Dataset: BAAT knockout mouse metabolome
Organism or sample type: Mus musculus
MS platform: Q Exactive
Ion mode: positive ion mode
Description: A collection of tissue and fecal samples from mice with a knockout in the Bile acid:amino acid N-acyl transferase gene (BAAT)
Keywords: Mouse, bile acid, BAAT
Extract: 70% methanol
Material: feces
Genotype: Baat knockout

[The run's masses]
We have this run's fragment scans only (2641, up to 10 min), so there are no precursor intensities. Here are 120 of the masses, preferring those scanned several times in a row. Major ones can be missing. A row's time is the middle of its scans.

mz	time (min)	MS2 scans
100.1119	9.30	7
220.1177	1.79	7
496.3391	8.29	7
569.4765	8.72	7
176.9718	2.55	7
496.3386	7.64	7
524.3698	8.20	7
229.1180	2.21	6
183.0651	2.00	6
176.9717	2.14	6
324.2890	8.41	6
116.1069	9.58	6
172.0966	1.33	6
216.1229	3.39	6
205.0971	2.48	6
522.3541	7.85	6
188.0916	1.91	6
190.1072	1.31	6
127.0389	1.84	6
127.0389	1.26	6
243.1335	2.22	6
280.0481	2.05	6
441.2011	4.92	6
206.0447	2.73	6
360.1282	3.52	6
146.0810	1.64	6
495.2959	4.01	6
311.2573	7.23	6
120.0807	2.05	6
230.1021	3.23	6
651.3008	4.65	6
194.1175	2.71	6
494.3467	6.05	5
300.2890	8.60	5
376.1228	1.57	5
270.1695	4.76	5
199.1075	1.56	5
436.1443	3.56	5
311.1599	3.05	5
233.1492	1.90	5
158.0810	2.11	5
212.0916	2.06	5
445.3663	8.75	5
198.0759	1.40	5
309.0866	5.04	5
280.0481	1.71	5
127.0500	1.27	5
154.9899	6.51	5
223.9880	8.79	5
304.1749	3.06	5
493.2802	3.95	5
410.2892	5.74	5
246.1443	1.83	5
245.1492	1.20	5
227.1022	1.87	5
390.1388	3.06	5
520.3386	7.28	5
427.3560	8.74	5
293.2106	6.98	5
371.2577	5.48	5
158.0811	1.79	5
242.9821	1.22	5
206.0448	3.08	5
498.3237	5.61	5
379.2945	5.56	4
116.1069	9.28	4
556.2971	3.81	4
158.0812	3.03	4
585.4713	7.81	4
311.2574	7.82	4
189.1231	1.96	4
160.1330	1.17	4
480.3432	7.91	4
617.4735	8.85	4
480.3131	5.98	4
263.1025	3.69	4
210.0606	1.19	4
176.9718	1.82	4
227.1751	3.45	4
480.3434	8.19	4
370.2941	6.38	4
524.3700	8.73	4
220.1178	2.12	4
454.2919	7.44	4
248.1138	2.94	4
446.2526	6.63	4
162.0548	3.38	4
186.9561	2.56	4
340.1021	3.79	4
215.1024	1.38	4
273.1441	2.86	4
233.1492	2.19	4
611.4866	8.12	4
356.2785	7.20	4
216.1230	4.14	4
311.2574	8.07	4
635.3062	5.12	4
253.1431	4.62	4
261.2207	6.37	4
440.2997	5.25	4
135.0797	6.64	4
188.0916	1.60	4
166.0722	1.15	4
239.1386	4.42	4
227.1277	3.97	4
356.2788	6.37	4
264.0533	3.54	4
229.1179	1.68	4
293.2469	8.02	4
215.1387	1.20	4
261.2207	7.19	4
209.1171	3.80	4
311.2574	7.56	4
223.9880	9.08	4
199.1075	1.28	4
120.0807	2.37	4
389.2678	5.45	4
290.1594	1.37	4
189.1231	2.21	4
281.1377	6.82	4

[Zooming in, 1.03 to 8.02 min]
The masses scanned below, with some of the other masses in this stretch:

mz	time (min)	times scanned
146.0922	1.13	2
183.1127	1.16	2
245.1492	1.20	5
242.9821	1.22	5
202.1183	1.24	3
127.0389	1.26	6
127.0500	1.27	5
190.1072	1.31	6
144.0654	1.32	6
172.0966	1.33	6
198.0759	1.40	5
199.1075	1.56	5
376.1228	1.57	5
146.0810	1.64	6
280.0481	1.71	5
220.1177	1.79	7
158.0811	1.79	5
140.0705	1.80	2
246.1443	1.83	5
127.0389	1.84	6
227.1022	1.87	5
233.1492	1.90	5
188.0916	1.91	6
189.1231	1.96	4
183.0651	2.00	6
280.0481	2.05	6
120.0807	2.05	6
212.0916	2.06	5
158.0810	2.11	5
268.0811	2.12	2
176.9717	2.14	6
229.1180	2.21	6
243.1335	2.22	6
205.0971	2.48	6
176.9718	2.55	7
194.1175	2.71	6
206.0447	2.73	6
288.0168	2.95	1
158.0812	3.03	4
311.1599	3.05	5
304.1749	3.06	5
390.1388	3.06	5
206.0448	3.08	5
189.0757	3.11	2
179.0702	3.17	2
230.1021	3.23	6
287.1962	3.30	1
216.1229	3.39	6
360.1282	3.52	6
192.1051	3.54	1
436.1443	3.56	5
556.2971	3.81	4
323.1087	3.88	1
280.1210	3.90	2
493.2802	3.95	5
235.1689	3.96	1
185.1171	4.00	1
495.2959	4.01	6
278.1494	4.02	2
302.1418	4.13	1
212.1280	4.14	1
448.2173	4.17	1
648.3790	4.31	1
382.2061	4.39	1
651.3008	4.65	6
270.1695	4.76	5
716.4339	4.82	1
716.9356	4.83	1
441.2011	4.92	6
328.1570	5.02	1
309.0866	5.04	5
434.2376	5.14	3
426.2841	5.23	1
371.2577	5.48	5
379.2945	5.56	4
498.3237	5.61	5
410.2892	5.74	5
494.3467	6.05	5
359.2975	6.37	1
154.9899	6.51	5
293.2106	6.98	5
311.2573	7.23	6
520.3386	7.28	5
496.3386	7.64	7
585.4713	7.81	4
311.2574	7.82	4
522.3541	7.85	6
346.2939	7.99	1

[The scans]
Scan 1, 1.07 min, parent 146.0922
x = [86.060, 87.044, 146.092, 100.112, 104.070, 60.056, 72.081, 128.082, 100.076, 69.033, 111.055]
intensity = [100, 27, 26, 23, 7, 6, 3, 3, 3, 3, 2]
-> Ion C5H12N3O2+, likely [M+H]+ of C5H11N3O2; structure open. (p = 0.99). Class: Carboxylic acids and derivatives.
Fragment ions: 146.092 C5H12N3O2+ precursor; 104.070 C4H10NO2+ (loss of CH2N2); 87.044 C4H7O2+ (loss of CH5N3); 86.060 C4H8NO+ (loss of CH4N2O)

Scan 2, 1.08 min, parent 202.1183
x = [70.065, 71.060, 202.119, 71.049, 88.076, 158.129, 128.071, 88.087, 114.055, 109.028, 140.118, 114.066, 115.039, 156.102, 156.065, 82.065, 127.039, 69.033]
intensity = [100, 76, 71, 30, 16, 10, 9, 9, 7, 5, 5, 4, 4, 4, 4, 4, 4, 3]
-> Formula C8H15N3O3, ion [M+H]+. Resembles 2-Oxo-5-(3,3-dimethylguanidine-1-yl)pentanoic acid (CN(C)C(=N)NCCCC(=O)C(=O)O) but not peak for peak; possibly an isomer.
Fragment ions: 202.119 C8H16N3O3+ precursor; 158.129 C7H16N3O+ (loss of CO2); 140.118 C7H14N3+ (loss of CH2O3); 115.039 C5H7O3+ (loss of C3H9N3); 114.055 C5H8NO2+ (loss of C3H8N2O); 88.087 C3H10N3+; 71.060 C3H7N2+; 70.065 C4H8N+; 69.033 C4H5O+

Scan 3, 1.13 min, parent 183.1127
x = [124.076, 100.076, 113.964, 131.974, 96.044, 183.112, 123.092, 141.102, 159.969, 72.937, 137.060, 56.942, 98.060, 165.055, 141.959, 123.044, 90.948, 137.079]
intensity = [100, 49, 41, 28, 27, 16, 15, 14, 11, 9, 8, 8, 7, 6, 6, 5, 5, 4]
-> The ion is C9H15N2O2+. (p = 0.97).
Fragment ions: 183.112 C9H15N2O2+ precursor; 141.102 C7H13N2O+ (loss of C2H2O); 137.060 C8H9O2+ (loss of CH6N2); 124.076 C7H10NO+ (loss of C2H5NO); 123.092 C7H11N2+ (loss of C2H4O2); 123.044 C7H7O2+ (loss of C2H8N2); 100.076 C5H10NO+ (loss of C4H5NO); 98.060 C5H8NO+ (loss of C4H7NO); 96.044 C5H6NO+ (loss of C4H9NO)
Structure candidates for C9H14N2O2 [M+H]+, most likely first: CC(=O)NCCCN1CC=CC1=O (in silico) (0.09); CC#CC(=O)NCCCNC(C)=O (in silico) (0.04); something else (0.87)

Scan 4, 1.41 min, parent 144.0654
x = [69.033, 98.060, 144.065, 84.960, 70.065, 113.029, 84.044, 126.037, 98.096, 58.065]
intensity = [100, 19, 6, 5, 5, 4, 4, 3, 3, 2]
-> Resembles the [M+H]+ spectrum of Levetiracetam acid (CCC(C(=O)O)N1CCCC1=O, m/z 172.0968); the precursor differs by -C2H4. (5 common, 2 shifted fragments) Formula C6H9NO3, [M+H]+. The link is tentative.
Fragment ions: 144.065 C6H10NO3+ precursor; 98.060 C5H8NO+ (loss of CH2O2); 70.065 C4H8N+ (loss of C2H2O3); 69.033 C4H5O+ (loss of C2H5NO2); 58.065 C3H8N+ (loss of C3H2O3)

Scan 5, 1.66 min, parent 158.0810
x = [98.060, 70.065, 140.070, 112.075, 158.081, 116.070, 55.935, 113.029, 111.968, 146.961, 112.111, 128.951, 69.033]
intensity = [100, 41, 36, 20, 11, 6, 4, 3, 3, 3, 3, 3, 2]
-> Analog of N-acetyl-dl-glutamic acid (CC(=O)NC(CCC(=O)O)C(=O)O); mass difference -31.9898, -O2. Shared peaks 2, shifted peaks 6. So [M+H]+ of C7H11NO3. Treat the relationship as a lead only.
Fragment ions: 158.081 C7H12NO3+ precursor; 140.070 C7H10NO2+ (loss of H2O); 116.070 C5H10NO2+ (loss of C2H2O); 112.075 C6H10NO+ (loss of CH2O2); 98.060 C5H8NO+ (loss of C2H4O2); 70.065 C4H8N+ (loss of C3H4O3)

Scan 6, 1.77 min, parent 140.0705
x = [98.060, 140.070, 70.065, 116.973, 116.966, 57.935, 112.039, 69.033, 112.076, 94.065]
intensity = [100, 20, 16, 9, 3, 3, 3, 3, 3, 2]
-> Appears at about the same time as scan 5, and together they fit one molecule, C7H11NO3, as [M+H]+ there and [M+H-H2O]+ here. That would make the ion C7H10NO2+.
Fragment ions: 140.070 C7H10NO2+ precursor; 98.060 C5H8NO+ (loss of C2H2O); 70.065 C4H8N+ (loss of C3H2O2)

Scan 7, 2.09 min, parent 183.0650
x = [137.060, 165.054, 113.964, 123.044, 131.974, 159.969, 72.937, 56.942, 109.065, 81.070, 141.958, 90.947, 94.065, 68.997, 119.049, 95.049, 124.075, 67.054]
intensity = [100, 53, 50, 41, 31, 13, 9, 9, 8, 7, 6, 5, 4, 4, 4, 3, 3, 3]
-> Ion C9H11O4+, likely [M+H]+ of C9H10O4; structure open. (p = 0.97).
Fragment ions: 165.054 C9H9O3+ (loss of H2O); 137.060 C8H9O2+ (loss of CH2O2); 123.044 C7H7O2+ (loss of C2H4O2); 109.065 C7H9O+ (loss of C2H2O3); 81.070 C6H9+; 68.997 C3HO2+
Structure candidates for C9H10O4 [M+H]+, most likely first: 3,5-Dihydroxyphenylpropionoic acid, O=C(O)CCc1cc(O)cc(O)c1 (0.49); Dictyofuran A, Cc1cc2c(o1)CC(O)C(O)C2=O (0.04); something else (0.47)

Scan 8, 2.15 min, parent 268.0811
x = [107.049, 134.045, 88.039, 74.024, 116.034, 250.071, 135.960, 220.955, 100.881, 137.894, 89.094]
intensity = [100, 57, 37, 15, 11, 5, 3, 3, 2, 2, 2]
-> Ion C12H14NO6+, likely [M+H]+ of C12H13NO6; structure open. (p = 1.00). Class: Carboxylic acids and derivatives.
Fragment ions: 250.071 C12H12NO5+ (loss of H2O); 134.045 C4H8NO4+; 116.034 C4H6NO3+; 107.049 C7H7O+; 88.039 C3H6NO2+; 74.024 C2H4NO2+
Structure candidates for C12H13NO6 [M+H]+, most likely first: 2-[[2-(4-hydroxyphenyl)acetyl]amino]butanedioic acid, O=C(O)CC(NC(=O)Cc1ccc(O)cc1)C(=O)O (in silico) (0.21); something else (0.79)

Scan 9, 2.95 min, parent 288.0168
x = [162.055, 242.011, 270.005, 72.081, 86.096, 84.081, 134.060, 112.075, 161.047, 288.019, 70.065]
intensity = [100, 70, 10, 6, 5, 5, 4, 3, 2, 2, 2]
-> Ion C10H10NO7S+, likely [M+H]+ of C10H9NO7S; structure open. (p = 0.98).
Fragment ions: 288.019 C10H10NO7S+ precursor; 242.011 C9H8NO5S+ (loss of CH2O2); 162.055 C9H8NO2+
Structure candidates for C10H9NO7S [M+H]+, most likely first: O=C(O)CC1C(=O)Nc2ccc(OS(=O)(=O)O)cc21 (in silico) (0.14); something else (0.86)

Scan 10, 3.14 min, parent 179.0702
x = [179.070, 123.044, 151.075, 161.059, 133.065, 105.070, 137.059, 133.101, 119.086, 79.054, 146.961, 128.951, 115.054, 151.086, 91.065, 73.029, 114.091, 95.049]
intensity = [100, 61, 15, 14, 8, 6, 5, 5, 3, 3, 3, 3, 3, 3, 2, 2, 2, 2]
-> The ion is C10H11O3+. (p = 1.00).
Fragment ions: 179.070 C10H11O3+ precursor; 161.059 C10H9O2+ (loss of H2O); 151.075 C9H11O2+ (loss of CO); 137.059 C8H9O2+ (loss of C2H2O); 133.065 C9H9O+ (loss of CH2O2); 123.044 C7H7O2+ (loss of C3H4O); 115.054 C9H7+ (loss of CH2O2 + H2O); 105.070 C8H9+ (loss of C2H2O3); 79.054 C6H7+

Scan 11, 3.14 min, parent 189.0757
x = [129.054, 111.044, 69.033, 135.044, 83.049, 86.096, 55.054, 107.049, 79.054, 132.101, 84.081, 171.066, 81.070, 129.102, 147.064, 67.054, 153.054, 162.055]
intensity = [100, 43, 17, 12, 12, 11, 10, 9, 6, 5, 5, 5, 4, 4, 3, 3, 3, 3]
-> Precursor ion composition C8H13O5+; no structure assigned.
Fragment ions: 135.044 C8H7O2+ (loss of 3 H2O); 129.054 C6H9O3+ (loss of C2H4O2); 111.044 C6H7O2+ (loss of C2H6O3); 107.049 C7H7O+; 83.049 C5H7O+; 79.054 C6H7+; 69.033 C4H5O+; 55.054 C4H7+

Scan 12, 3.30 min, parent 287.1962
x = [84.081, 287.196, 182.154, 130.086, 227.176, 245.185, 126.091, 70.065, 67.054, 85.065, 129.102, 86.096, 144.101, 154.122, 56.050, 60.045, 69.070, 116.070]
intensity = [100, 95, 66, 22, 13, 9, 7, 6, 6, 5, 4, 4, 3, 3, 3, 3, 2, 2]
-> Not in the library, but it fragments like a known compound (CCCCCCNCCCCC(NC(C)=O)C(=O)O) offset by +13.9793 = +O -H2. (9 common, 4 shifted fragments) So [M+H]+ of C14H26N2O4. The scaffold is a hypothesis.
Fragment ions: 287.196 C14H27N2O4+ precursor; 245.185 C12H25N2O3+ (loss of C2H2O); 227.176 C12H23N2O2+ (loss of C2H4O2); 182.154 C11H20NO+; 130.086 C6H12NO2+; 129.102 C6H13N2O+; 126.091 C7H12NO+; 86.096 C5H12N+; 85.065 C5H9O+; 84.081 C5H10N+; 67.054 C5H7+; 60.045 C2H6NO+

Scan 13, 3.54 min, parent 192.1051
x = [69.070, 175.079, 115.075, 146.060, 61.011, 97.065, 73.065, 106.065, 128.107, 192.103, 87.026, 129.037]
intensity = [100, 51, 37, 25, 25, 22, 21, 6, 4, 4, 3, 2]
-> The ion is C8H18NO2S+. (p = 1.00).
Fragment ions: 192.103 C8H18NO2S+ precursor; 175.079 C8H15O2S+ (loss of NH3); 128.107 C7H14NO+ (loss of CH4OS); 115.075 C6H11O2+ (loss of C2H7NS); 106.065 C7H8N+; 97.065 C6H9O+; 73.065 C4H9O+; 69.070 C5H9+; 61.011 C2H5S+

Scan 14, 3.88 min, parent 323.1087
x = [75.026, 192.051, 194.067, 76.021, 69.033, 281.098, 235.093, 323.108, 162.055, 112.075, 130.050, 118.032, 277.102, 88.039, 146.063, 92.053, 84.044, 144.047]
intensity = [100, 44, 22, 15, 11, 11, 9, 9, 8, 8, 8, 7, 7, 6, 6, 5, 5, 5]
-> Ion C12H23N2O4S2+, likely [M+H]+ of C12H22N2O4S2; structure open. (p = 0.98). Class: Carboxylic acids and derivatives.
Fragment ions: 323.108 C12H23N2O4S2+ precursor; 281.098 C10H21N2O3S2+ (loss of C2H2O); 235.093 C9H19N2OS2+ (loss of C3H4O3); 194.067 C7H16NOS2+; 192.051 C7H14NOS2+; 162.055 C9H8NO2+; 146.063 C6H12NOS+; 144.047 C6H10NOS+; 130.050 C5H8NO3+; 118.032 C4H8NOS+; 112.075 C6H10NO+; 92.053 C3H10NS+; 88.039 C3H6NO2+; 84.044 C4H6NO+; 76.021 C2H6NS+; 75.026 C3H7S+; 69.033 C4H5O+
Structure candidates for C12H22N2O4S2 [M+H]+, most likely first: CSCCNC(=O)CC(C)SCC(NC(C)=O)C(=O)O (in silico) (0.13); something else (0.87)

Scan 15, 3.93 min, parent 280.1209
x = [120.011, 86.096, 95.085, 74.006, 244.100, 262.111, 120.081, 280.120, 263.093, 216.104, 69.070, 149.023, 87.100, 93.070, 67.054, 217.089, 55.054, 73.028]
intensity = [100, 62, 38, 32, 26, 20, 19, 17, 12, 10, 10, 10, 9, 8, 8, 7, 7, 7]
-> Ion C11H22NO5S+, likely [M+H]+ of C11H21NO5S; structure open. (p = 0.95). Class: Carboxylic acids and derivatives.
Fragment ions: 280.120 C11H22NO5S+ precursor; 263.093 C11H19O5S+ (loss of NH3); 262.111 C11H20NO4S+ (loss of H2O); 244.100 C11H18NO3S+ (loss of 2 H2O); 217.089 C10H17O3S+ (loss of CH5NO2); 216.104 C10H18NO2S+ (loss of CH2O2 + H2O); 149.023 C8H5O3+; 120.081 C8H10N+; 120.011 C3H6NO2S+; 95.085 C7H11+; 93.070 C7H9+; 86.096 C5H12N+; 74.006 C2H4NS+; 73.028 C3H5O2+; 69.070 C5H9+; 67.054 C5H7+; 55.054 C4H7+
Structure candidates for C11H21NO5S [M+H]+, most likely first: CCCCCC(O)C(SCC(N)C(=O)O)C(=O)O (in silico) (0.12); CCCCCC(SCC(N)C(=O)O)C(O)C(=O)O (in silico) (0.03); something else (0.85)

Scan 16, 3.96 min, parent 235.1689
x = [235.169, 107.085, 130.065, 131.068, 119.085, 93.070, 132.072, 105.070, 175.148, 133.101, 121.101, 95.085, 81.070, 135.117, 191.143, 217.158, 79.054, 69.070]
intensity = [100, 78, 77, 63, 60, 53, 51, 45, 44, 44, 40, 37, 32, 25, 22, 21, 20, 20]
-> The ion is C15H23O2+. (p = 1.00).
Fragment ions: 235.169 C15H23O2+ precursor; 217.158 C15H21O+ (loss of H2O); 191.143 C13H19O+ (loss of C2H4O); 175.148 C13H19+ (loss of C2H4O2); 135.117 C10H15+; 133.101 C10H13+; 121.101 C9H13+; 119.085 C9H11+; 107.085 C8H11+; 105.070 C8H9+; 95.085 C7H11+; 93.070 C7H9+; 81.070 C6H9+; 79.054 C6H7+; 69.070 C5H9+

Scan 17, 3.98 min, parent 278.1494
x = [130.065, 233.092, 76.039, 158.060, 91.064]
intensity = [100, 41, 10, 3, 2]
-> Ion C14H20N3O3+, likely [M+NH4]+ of C14H16N2O3; structure open. (p = 0.77).
Fragment ions: 233.092 C12H13N2O3+ (loss of C2H7N); 130.065 C9H8N+; 76.039 C2H6NO2+

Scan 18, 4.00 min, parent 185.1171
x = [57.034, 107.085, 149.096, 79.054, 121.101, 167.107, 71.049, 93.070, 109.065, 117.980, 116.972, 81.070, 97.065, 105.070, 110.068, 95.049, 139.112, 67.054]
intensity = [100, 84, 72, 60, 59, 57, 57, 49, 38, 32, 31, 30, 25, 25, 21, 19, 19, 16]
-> Ion C10H17O3+, likely [M+H]+ of C10H16O3; structure open. (p = 0.81).
Fragment ions: 167.107 C10H15O2+ (loss of H2O); 149.096 C10H13O+ (loss of 2 H2O); 139.112 C9H15O+ (loss of CH2O2); 121.101 C9H13+ (loss of CH2O2 + H2O); 109.065 C7H9O+ (loss of C3H8O2); 107.085 C8H11+ (loss of C2H6O3); 105.070 C8H9+; 97.065 C6H9O+ (loss of C4H8O2); 95.049 C6H7O+ (loss of C4H10O2); 93.070 C7H9+ (loss of C3H8O3); 81.070 C6H9+; 79.054 C6H7+; 71.049 C4H7O+; 67.054 C5H7+; 57.034 C3H5O+

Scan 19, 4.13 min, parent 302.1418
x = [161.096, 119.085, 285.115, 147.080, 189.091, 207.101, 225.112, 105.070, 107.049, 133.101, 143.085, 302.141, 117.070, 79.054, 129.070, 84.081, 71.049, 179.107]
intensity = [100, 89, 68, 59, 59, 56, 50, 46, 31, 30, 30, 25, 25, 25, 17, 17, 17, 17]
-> The ion is C14H24NO4S+. (p = 0.92).
Fragment ions: 302.141 C14H24NO4S+ precursor; 285.115 C14H21O4S+ (loss of NH3); 225.112 C12H17O4+ (loss of C2H7NS); 207.101 C12H15O3+; 189.091 C12H13O2+; 179.107 C11H15O2+; 161.096 C11H13O+; 147.080 C10H11O+; 143.085 C11H11+; 133.101 C10H13+; 129.070 C10H9+; 119.085 C9H11+; 117.070 C9H9+; 107.049 C7H7O+; 105.070 C8H9+; 79.054 C6H7+; 71.049 C4H7O+

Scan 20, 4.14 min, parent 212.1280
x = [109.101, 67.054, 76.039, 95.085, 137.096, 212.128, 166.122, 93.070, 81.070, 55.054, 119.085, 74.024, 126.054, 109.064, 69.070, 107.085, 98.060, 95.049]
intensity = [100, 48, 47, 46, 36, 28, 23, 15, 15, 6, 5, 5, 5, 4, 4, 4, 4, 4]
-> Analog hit: *N=CC(=O)O with * = one 8:1 acyl chain | [M+H]+ | delta +14.0157 | +CH2. (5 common, 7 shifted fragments) Formula C11H17NO3, [M+H]+. Probably one more CH2 (methylated form or homolog); the site is not known. The link is tentative.
Fragment ions: 212.128 C11H18NO3+ precursor; 166.122 C10H16NO+ (loss of CH2O2); 137.096 C9H13O+ (loss of C2H5NO2); 119.085 C9H11+ (loss of C2H7NO3); 109.101 C8H13+; 109.064 C7H9O+; 107.085 C8H11+; 95.085 C7H11+; 95.049 C6H7O+; 93.070 C7H9+; 81.070 C6H9+; 76.039 C2H6NO2+; 69.070 C5H9+; 67.054 C5H7+; 55.054 C4H7+

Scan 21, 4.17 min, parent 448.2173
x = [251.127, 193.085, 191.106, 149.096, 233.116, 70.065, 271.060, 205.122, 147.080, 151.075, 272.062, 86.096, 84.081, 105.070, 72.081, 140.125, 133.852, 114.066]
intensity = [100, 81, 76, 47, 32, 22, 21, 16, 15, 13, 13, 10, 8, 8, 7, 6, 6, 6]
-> Tentative composition C20H34NO10+. (p = 0.63).
Fragment ions: 251.127 C14H19O4+; 233.116 C14H17O3+; 205.122 C13H17O2+; 193.085 C11H13O3+; 191.106 C12H15O2+; 151.075 C9H11O2+; 149.096 C10H13O+; 147.080 C10H11O+; 105.070 C8H9+

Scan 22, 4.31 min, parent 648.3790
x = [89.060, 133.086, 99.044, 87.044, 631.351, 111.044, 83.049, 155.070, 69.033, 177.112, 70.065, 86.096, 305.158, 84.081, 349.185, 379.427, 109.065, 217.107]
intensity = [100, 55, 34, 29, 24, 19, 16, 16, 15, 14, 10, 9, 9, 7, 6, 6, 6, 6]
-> Ion C28H58NO15+, likely [M+NH4]+ of C28H54O15; structure open. (p = 0.93).
Fragment ions: 631.351 C28H55O15+ (loss of NH3); 349.185 C16H29O8+; 305.158 C14H25O7+; 217.107 C10H17O5+; 177.112 C8H17O4+; 155.070 C8H11O3+; 133.086 C6H13O3+; 111.044 C6H7O2+; 109.065 C7H9O+; 99.044 C5H7O2+; 89.060 C4H9O2+; 87.044 C4H7O2+; 83.049 C5H7O+; 69.033 C4H5O+
Structure candidates for C28H54O15 [M+NH4]+, most likely first: OCCOCCOCCOCCOCCOCCOC1COC2C(OCCOCCOCCOCCOCCO)COC12 (in silico) (0.14); something else (0.86)

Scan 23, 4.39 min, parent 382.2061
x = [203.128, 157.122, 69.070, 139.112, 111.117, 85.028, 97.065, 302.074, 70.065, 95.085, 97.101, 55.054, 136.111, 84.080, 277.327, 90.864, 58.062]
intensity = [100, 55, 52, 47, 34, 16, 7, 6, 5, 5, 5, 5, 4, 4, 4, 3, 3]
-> The ion is C16H32NO9+. (p = 0.97).
Fragment ions: 203.128 C10H19O4+; 157.122 C9H17O2+; 139.112 C9H15O+; 111.117 C8H15+; 97.101 C7H13+; 97.065 C6H9O+; 95.085 C7H11+; 85.028 C4H5O2+; 69.070 C5H9+; 55.054 C4H7+

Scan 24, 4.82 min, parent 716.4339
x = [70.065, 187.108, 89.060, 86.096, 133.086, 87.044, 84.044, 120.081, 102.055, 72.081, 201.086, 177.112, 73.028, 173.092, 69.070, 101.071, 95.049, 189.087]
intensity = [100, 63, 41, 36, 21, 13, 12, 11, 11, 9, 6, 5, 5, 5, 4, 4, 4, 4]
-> Low-mass fragments fit 133.086 C6H13O3+, 120.081 C8H10N+, 102.055 C4H8NO2+, 89.060 C4H9O2+, 87.044 C4H7O2+, 86.096 C5H12N+, 84.044 C4H6NO+, 72.081 C4H10N+, 70.065 C4H8N+. Often a marker: 133.086 (polyethylene glycol unit), 89.060 (polyethylene glycol unit), 86.096 (leucine or isoleucine immonium); isomers are possible. No formula scored well. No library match.

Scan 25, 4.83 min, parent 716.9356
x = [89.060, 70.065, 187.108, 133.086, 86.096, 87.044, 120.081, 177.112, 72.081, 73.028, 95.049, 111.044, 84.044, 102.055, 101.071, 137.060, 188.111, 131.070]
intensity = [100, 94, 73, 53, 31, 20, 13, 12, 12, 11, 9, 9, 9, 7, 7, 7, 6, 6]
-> Low-mass fragments fit 137.060 C8H9O2+, 133.086 C6H13O3+, 131.070 C6H11O3+, 120.081 C8H10N+, 111.044 C6H7O2+, 102.055 C4H8NO2+, 101.071 C4H9N2O+, 95.049 C6H7O+, 89.060 C4H9O2+, 87.044 C4H7O2+, 86.096 C5H12N+, 84.044 C4H6NO+, 73.028 C3H5O2+, 72.081 C4H10N+, 70.065 C4H8N+. Often a marker: 133.086 (polyethylene glycol unit), 89.060 (polyethylene glycol unit), 86.096 (leucine or isoleucine immonium); isomers are possible. No formula scored well. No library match.

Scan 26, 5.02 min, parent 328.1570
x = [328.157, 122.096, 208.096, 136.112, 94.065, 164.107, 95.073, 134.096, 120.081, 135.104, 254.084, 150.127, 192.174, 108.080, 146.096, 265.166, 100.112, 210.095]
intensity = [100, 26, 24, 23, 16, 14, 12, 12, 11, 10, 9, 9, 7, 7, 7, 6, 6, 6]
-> Tentative composition C16H26NO4S+. (p = 0.54).
Fragment ions: 328.157 C16H26NO4S+ precursor; 265.166 C15H23NO3+•; 254.084 C12H16NO3S+ (loss of C4H10O); 210.095 C11H16NOS+; 208.096 C11H14NO3+; 192.174 C13H22N+; 164.107 C10H14NO+; 150.127 C10H16N+; 146.096 C10H12N+; 136.112 C9H14N+; 135.104 C9H13N+•; 134.096 C9H12N+; 122.096 C8H12N+; 120.081 C8H10N+; 108.080 C7H10N+; 100.112 C6H14N+; 94.065 C6H8N+

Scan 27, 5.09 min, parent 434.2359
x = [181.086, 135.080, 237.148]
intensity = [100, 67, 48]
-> Ion C20H36NO9+, likely [M+NH4]+ of C20H32O9; structure open. (p = 0.74).
Fragment ions: 237.148 C14H21O3+; 181.086 C10H13O3+; 135.080 C9H11O+

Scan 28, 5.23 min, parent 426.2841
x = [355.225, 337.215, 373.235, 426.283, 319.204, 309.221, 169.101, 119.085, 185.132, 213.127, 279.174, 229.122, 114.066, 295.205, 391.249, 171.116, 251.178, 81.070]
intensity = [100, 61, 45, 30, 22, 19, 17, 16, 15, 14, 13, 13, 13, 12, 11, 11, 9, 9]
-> Tentative composition C23H40NO6+. (p = 0.79).
Fragment ions: 426.283 C23H40NO6+ precursor; 391.249 C23H35O5+ (loss of H2O + NH3); 355.225 C23H31O3+; 337.215 C23H29O2+; 309.221 C22H29O+; 295.205 C21H27O+; 279.174 C20H23O+; 229.122 C15H17O2+; 213.127 C15H17O+; 185.132 C14H17+; 171.116 C13H15+; 169.101 C13H13+; 119.085 C9H11+; 81.070 C6H9+

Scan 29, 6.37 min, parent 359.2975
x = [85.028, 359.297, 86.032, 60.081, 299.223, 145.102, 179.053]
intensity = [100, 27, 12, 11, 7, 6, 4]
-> Tentative composition C20H40NO4+. What was isolated is the M+1 isotope of that ion. (p = 0.81)

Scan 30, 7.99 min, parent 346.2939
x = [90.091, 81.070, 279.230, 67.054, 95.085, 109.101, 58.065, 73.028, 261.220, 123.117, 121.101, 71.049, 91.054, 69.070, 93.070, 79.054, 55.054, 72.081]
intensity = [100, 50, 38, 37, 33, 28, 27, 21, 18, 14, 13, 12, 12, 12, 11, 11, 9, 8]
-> Tentative composition C19H40NO4+. (p = 0.89).
Fragment ions: 261.220 C18H29O+; 123.117 C9H15+; 121.101 C9H13+; 109.101 C8H13+; 95.085 C7H11+; 93.070 C7H9+; 91.054 C7H7+; 90.091 C4H12NO+; 81.070 C6H9+; 79.054 C6H7+; 73.028 C3H5O2+; 72.081 C4H10N+; 71.049 C4H7O+; 69.070 C5H9+; 67.054 C5H7+; 58.065 C3H8N+; 55.054 C4H7+

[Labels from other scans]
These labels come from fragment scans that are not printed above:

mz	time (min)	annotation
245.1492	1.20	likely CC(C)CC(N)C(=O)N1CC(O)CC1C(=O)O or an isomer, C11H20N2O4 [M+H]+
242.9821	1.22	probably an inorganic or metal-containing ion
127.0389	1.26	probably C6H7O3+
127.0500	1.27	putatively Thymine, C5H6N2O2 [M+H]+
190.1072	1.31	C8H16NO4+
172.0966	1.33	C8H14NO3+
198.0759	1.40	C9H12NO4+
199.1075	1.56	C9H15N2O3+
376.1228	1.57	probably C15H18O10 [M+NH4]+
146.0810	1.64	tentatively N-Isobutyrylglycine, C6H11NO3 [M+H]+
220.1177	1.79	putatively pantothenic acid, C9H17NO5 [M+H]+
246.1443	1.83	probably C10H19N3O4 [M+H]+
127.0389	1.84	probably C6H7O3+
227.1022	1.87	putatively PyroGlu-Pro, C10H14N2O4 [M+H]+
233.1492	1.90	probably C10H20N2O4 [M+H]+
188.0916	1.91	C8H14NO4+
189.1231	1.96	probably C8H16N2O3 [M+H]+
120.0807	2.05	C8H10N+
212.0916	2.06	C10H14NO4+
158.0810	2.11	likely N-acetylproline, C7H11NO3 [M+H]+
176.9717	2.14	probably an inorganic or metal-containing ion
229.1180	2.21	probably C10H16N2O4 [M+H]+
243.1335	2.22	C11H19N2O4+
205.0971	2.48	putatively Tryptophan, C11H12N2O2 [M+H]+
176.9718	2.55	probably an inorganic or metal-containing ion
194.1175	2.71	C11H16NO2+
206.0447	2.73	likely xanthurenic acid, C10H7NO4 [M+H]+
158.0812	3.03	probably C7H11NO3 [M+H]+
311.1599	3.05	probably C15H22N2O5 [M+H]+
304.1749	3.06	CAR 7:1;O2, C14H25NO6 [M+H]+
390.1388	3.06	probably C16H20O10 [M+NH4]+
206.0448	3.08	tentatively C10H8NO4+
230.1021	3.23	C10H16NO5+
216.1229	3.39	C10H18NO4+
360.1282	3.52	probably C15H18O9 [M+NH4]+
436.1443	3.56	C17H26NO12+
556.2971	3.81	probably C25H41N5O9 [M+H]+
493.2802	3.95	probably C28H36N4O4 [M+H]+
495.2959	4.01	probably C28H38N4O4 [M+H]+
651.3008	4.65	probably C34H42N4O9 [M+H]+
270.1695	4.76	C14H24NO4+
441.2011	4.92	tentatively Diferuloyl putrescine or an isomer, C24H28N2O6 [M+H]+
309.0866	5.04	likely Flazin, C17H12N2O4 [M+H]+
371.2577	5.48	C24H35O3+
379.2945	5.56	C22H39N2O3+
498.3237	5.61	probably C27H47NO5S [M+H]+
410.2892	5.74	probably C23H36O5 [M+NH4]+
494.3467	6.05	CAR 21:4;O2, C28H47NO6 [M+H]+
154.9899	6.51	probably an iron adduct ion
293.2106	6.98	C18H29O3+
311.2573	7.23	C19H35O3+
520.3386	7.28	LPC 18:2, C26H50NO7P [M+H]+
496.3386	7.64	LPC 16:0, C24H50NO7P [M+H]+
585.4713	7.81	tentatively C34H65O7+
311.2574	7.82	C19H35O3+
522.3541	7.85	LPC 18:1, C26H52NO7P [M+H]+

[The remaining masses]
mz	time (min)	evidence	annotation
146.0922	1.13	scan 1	probably C5H11N3O2 [M+H]+
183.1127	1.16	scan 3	C9H15N2O2+
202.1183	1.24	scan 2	tentatively 2-Oxo-5-(3,3-dimethylguanidine-1-yl)pentanoic acid or an isomer, C8H15N3O3 [M+H]+
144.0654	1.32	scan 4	probably C6H9NO3 [M+H]+
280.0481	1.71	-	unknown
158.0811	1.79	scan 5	probably C7H11NO3 [M+H]+
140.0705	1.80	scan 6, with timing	probably [M+H-H2O]+ of the molecule that gives 158.0811 (C7H11NO3)
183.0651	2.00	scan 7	probably C9H10O4 [M+H]+
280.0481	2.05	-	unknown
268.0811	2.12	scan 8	probably C12H13NO6 [M+H]+
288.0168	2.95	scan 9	probably C10H9NO7S [M+H]+
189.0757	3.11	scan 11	C8H13O5+
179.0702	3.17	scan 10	C10H11O3+
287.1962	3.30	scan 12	probably C14H26N2O4 [M+H]+
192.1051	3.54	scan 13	C8H18NO2S+
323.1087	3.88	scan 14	probably C12H22N2O4S2 [M+H]+
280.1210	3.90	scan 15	probably C11H21NO5S [M+H]+
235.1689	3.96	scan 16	C15H23O2+
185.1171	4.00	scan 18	probably C10H16O3 [M+H]+
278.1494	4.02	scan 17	probably C14H16N2O3 [M+NH4]+
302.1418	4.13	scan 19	C14H24NO4S+
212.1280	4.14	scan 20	probably C11H17NO3 [M+H]+
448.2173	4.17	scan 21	tentatively C20H34NO10+
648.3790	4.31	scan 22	probably C28H54O15 [M+NH4]+
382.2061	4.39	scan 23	C16H32NO9+
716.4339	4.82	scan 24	unknown
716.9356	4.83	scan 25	unknown
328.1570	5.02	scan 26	tentatively C16H26NO4S+
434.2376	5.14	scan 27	probably C20H32O9 [M+NH4]+
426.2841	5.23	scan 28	tentatively C23H40NO6+
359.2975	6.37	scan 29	perhaps an isotope peak of C20H40NO4+
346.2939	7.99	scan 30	tentatively C19H40NO4+

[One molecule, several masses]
- At 1.79 min, 2 masses probably come from one molecule, C7H11NO3: 158.0811 [M+H]+ and 140.0705 [M+H-H2O]+.